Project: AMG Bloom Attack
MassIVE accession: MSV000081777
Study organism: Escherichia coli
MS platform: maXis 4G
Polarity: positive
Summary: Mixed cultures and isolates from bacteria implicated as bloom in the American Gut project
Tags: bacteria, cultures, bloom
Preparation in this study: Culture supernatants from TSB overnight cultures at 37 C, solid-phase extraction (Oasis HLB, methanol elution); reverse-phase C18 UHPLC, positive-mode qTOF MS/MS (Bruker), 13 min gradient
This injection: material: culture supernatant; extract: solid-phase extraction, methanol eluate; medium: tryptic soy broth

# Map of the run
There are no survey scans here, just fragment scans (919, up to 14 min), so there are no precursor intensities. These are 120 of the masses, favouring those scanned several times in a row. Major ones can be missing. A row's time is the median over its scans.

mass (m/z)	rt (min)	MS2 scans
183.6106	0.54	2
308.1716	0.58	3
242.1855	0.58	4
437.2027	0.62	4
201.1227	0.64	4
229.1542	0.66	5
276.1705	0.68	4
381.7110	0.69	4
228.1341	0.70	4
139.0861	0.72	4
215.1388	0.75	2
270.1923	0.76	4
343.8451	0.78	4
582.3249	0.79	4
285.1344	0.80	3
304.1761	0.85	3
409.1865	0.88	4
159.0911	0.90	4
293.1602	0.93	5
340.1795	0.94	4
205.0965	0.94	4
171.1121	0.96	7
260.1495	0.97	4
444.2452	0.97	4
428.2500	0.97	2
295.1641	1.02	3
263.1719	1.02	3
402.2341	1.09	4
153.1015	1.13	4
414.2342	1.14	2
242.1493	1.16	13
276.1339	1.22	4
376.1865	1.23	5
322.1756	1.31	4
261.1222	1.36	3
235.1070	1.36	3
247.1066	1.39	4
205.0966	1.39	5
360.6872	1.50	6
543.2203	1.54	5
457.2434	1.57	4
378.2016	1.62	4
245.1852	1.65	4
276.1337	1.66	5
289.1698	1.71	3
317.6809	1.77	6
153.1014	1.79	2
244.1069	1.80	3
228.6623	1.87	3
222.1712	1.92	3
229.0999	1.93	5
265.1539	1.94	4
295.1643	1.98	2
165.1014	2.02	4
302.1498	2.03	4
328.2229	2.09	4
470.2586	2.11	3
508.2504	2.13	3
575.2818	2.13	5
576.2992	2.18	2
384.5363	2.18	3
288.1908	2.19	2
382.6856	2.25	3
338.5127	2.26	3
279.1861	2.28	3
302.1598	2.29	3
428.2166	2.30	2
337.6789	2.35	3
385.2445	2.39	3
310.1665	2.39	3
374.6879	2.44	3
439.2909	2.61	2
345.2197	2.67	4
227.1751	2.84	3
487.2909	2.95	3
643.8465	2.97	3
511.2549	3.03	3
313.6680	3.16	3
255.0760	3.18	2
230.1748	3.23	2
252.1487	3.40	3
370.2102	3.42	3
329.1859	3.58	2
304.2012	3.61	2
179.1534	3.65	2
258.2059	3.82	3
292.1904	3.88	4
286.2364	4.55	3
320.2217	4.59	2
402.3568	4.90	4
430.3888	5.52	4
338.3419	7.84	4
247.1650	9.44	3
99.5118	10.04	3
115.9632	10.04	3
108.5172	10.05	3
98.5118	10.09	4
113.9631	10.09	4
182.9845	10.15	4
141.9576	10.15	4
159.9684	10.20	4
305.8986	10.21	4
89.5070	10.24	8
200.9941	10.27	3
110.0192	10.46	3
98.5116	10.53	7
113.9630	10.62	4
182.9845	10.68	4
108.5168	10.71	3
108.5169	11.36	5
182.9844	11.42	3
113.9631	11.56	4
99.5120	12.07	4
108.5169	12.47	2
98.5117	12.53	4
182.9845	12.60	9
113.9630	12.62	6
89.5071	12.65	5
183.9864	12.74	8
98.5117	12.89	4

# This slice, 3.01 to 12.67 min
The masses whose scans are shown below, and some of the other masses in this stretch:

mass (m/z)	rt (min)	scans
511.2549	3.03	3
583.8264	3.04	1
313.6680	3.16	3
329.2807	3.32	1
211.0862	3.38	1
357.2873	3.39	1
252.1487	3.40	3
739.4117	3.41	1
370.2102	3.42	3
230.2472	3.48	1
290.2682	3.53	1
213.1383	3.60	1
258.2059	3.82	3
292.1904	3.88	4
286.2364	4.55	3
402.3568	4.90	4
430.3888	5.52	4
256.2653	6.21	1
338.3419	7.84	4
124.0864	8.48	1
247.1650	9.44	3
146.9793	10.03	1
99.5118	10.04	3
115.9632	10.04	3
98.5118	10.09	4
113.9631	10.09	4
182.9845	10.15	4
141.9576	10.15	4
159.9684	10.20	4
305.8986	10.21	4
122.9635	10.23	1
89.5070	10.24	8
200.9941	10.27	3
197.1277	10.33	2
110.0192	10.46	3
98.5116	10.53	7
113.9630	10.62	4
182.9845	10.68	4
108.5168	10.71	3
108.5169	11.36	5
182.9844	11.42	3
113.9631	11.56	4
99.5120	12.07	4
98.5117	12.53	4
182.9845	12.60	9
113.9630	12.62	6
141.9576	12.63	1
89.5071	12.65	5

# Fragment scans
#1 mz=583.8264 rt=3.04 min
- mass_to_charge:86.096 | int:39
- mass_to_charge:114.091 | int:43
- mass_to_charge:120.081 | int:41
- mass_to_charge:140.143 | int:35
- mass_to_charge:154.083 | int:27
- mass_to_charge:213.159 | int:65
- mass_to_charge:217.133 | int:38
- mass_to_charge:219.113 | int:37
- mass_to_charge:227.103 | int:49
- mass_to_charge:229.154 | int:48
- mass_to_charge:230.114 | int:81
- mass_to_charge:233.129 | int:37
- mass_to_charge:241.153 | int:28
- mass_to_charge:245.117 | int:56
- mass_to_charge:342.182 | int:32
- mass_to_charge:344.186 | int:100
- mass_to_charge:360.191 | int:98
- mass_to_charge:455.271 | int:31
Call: Small ions: 140.143 C9H18N+, 86.096 C5H12N+. Commonly read as 86.096 (leucine or isoleucine immonium), though other structures fit. Formula: undetermined. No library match.

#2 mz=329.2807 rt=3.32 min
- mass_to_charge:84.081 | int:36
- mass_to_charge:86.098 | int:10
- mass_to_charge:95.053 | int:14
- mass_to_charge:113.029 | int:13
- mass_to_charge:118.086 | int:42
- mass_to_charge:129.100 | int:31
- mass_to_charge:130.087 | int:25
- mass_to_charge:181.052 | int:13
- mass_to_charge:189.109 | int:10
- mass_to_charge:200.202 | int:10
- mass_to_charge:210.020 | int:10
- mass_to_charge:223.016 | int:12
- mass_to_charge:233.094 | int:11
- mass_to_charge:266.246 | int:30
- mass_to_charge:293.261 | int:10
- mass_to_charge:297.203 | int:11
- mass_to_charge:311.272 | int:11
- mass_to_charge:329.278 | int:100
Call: Tentatively Lys-C12:0, CCCCCCCCCCCC(=O)NC(CCCCN)C(=O)O or a related isomer (C18H36N2O3, [M+H]+).

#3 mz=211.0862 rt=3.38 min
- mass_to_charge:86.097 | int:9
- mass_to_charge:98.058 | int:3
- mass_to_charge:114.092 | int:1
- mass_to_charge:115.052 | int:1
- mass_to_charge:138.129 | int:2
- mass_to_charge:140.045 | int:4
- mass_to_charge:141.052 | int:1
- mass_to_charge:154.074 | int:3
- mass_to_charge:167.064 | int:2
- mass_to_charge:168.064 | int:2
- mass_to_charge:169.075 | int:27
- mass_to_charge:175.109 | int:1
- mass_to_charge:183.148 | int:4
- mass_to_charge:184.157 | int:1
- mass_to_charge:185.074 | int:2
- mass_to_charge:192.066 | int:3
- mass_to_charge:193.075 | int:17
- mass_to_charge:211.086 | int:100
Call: Ion C13H11N2O+, likely [M+H]+ of C13H10N2O; structure open. This scan alone may not settle the call.
Possible structures for C13H10N2O [M+H]+ (probability):
- 1-acetyl beta carboline, CC(=O)c1nccc2c1[nH]c1ccccc12 (38%)
- not listed (62%)
Fragment ions:
- 211.086 C13H11N2O+ precursor
- 193.075 C13H9N2+ (loss of H2O)
- 169.075 C11H9N2+ (loss of C2H2O)

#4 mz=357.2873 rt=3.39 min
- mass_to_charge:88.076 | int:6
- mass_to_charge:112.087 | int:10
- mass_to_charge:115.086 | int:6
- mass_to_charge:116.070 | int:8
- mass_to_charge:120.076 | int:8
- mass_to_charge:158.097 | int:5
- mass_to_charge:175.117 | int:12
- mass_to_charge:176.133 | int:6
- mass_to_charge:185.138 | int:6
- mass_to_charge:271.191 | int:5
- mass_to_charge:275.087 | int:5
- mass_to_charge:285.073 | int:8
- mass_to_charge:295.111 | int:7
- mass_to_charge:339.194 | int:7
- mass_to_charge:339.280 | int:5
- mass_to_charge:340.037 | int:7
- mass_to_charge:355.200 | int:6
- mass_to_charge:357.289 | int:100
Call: Best ion formula, uncertain: C18H37N4O3+. This scan alone may not settle the call.

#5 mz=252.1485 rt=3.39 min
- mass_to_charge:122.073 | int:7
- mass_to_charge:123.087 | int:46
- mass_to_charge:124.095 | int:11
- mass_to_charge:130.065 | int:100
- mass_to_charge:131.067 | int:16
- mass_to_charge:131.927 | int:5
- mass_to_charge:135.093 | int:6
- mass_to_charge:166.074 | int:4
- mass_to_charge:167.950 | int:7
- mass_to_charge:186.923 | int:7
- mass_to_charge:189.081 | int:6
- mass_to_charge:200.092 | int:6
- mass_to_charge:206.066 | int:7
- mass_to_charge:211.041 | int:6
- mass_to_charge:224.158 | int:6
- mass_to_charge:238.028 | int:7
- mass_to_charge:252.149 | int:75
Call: Ion C16H18N3+, likely [M+H]+ of C16H17N3; structure open. This scan alone may not settle the call.
Fragment ions:
- 252.149 C16H18N3+ precursor
- 130.065 C9H8N+

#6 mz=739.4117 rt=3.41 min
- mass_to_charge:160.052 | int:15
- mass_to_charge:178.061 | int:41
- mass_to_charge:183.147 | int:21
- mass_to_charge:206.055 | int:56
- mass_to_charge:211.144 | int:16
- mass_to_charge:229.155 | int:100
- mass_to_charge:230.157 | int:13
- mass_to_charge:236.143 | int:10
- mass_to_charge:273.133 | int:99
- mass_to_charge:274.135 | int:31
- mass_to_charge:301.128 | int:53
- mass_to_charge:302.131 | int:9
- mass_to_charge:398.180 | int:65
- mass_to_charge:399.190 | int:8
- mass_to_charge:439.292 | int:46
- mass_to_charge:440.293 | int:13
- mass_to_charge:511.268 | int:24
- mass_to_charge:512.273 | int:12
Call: Ion C37H55N8O8+, likely [M+H]+ of C37H54N8O8; structure open.
Fragment ions:
- 236.143 C17H18N+
- 229.155 C11H21N2O3+
- 211.144 C11H19N2O2+
- 206.055 C9H8N3O3+
- 178.061 C8H8N3O2+

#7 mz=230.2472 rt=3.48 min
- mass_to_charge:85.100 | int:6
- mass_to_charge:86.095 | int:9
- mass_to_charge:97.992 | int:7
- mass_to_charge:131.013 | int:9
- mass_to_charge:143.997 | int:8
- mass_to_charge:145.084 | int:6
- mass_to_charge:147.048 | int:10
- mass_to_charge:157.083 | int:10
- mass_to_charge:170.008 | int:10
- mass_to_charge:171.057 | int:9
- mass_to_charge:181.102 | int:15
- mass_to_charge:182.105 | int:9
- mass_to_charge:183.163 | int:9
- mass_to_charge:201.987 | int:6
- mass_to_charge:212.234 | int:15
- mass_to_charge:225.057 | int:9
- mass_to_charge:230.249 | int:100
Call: Best ion formula, uncertain: C14H32NO+. This scan alone may not settle the call.

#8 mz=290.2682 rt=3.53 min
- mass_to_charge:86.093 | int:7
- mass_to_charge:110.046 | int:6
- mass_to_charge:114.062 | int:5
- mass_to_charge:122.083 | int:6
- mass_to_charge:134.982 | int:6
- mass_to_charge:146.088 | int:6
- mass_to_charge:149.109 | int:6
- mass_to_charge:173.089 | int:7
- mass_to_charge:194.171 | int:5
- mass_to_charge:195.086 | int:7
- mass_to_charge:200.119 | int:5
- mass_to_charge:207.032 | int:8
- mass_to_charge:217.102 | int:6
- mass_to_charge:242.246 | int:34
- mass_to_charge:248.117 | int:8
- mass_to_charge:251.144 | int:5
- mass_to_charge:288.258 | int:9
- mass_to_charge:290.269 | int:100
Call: Best ion formula, uncertain: C16H36NO3+. This scan alone may not settle the call.

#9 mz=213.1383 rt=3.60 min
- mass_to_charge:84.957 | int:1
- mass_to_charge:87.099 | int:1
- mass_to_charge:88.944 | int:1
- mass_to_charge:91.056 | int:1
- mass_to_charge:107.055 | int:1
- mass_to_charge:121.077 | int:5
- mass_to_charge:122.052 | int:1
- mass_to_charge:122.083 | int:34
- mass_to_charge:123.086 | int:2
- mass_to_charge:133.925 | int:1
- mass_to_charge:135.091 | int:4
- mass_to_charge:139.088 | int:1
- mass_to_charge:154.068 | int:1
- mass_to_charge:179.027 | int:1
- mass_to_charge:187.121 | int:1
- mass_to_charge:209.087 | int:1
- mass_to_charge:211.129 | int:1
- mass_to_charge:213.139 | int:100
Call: Ion C14H17N2+, likely [M+H]+ of C14H16N2; structure open. This scan alone may not settle the call.
Fragment ions:
- 213.139 C14H17N2+ precursor
- 187.121 C12H15N2+ (loss of C2H2)
- 135.091 C8H11N2+ (loss of C6H6)
- 121.077 C7H9N2+ (loss of C7H8)

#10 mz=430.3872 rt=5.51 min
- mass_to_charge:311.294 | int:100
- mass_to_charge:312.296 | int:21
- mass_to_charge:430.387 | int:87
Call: Tentatively bis(2-hydroxyethyl)-methyl-(2-octadecanoyloxyethyl)azanium, CCCCCCCCCCCCCCCCCC(=O)OCC[N+](C)(CCO)CCO or a related isomer (C25H52NO4, [M]+).
Fragment ions:
- 430.387 C25H52NO4+ precursor
- 311.294 C20H39O2+

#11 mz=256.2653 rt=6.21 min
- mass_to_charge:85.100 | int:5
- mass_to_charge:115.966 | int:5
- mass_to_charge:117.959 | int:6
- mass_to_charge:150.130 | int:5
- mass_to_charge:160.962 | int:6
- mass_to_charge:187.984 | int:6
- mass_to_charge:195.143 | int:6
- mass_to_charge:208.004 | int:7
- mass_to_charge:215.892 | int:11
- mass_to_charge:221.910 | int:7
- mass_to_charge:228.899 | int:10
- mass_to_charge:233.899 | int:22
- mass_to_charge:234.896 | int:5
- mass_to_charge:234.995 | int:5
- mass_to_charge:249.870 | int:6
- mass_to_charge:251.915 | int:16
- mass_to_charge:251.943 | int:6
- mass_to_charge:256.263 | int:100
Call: Best ion formula, uncertain: C16H34NO+. This scan alone may not settle the call.

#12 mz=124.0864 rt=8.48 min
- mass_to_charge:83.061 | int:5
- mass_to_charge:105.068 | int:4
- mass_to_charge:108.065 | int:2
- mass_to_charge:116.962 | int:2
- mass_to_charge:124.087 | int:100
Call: Best ion formula, uncertain: C6H10N3+.

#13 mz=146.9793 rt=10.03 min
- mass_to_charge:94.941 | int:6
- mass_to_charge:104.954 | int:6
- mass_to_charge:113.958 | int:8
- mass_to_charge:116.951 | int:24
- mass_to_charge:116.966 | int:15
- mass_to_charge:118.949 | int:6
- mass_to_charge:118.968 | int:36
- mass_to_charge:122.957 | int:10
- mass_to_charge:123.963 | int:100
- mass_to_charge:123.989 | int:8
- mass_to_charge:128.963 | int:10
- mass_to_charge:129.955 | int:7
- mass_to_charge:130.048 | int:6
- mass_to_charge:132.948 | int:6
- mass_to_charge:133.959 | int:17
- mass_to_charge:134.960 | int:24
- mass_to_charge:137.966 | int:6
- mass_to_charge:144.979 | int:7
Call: Reads as inorganic or metal-containing ion.

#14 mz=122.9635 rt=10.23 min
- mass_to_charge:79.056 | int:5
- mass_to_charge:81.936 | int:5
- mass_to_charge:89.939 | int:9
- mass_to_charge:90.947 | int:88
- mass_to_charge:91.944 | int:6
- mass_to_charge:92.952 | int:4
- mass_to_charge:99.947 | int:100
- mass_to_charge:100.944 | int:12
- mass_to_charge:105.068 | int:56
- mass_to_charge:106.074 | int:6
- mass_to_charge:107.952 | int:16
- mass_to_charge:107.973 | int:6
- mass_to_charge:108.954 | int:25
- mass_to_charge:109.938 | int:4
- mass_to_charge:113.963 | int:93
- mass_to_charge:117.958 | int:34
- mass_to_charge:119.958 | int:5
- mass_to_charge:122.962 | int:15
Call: Probably not a sample metabolite as such: iron adduct ion, FeC3H3N2+.

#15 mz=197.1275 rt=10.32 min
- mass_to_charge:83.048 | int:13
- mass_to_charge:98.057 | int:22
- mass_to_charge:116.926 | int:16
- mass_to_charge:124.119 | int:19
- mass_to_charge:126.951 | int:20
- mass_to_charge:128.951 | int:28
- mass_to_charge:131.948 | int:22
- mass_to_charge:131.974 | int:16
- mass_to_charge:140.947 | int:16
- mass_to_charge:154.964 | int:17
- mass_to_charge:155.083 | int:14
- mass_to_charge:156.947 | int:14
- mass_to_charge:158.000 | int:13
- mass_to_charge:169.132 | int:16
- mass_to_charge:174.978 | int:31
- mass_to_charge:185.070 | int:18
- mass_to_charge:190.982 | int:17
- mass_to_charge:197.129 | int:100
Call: Best ion formula, uncertain: C10H17N2O2+. This scan alone may not settle the call. Much of the strong signal is not assigned to this ion.

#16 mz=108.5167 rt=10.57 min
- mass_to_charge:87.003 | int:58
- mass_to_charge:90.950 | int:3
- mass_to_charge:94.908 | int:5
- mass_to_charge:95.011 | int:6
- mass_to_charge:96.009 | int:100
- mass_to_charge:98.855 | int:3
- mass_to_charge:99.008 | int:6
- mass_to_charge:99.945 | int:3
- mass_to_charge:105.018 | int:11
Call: Formula: undetermined. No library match.

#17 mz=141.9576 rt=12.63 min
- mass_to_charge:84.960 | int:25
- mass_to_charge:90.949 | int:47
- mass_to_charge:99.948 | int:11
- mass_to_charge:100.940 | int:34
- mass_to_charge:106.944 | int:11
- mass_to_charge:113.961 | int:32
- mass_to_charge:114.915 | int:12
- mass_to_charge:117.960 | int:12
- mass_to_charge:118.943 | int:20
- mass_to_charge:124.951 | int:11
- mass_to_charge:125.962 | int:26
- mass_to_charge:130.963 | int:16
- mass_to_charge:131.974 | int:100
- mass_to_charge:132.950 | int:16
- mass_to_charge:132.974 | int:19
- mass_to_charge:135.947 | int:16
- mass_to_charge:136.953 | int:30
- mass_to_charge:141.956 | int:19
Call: Reads as inorganic or metal-containing ion.

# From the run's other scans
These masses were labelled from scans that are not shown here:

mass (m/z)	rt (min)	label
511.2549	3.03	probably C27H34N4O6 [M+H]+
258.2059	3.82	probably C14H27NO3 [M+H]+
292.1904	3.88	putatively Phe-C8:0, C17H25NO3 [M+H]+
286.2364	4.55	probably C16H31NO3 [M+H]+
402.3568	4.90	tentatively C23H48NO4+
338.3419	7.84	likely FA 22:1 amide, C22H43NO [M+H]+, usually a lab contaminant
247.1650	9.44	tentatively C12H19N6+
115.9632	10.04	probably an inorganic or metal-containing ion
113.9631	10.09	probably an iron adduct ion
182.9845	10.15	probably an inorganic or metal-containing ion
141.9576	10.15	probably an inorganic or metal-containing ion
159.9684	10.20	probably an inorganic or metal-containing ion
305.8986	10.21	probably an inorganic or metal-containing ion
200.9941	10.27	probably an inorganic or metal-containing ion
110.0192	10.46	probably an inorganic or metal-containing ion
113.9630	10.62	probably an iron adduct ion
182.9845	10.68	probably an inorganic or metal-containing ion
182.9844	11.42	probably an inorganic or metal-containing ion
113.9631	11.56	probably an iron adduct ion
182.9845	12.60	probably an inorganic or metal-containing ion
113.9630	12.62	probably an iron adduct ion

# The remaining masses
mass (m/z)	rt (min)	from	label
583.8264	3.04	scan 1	unknown
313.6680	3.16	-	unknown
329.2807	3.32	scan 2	tentatively Lys-C12:0 or an isomer, C18H36N2O3 [M+H]+
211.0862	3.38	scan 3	probably C13H10N2O [M+H]+
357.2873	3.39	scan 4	tentatively C18H37N4O3+
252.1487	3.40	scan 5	probably C16H17N3 [M+H]+
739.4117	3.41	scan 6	probably C37H54N8O8 [M+H]+
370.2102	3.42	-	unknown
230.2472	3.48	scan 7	tentatively C14H32NO+
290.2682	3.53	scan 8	tentatively C16H36NO3+
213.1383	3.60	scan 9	probably C14H16N2 [M+H]+
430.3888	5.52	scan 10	tentatively bis(2-hydroxyethyl)-methyl-(2-octadecanoyloxyethyl)azanium or an isomer, C25H52NO4 [M]+, usually a lab contaminant
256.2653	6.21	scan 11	tentatively C16H34NO+
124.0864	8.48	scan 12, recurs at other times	tentatively C6H10N3+ (perhaps background, or a peak's tail)
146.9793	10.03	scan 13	probably an inorganic or metal-containing ion
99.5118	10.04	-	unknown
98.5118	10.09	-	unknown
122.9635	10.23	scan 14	probably an iron adduct ion
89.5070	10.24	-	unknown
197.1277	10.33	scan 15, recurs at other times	tentatively C10H17N2O2+ (the spectrum may be mixed) (perhaps background, or a peak's tail)
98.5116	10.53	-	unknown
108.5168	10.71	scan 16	unknown
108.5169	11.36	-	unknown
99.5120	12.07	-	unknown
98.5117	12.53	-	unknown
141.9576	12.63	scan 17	probably an inorganic or metal-containing ion
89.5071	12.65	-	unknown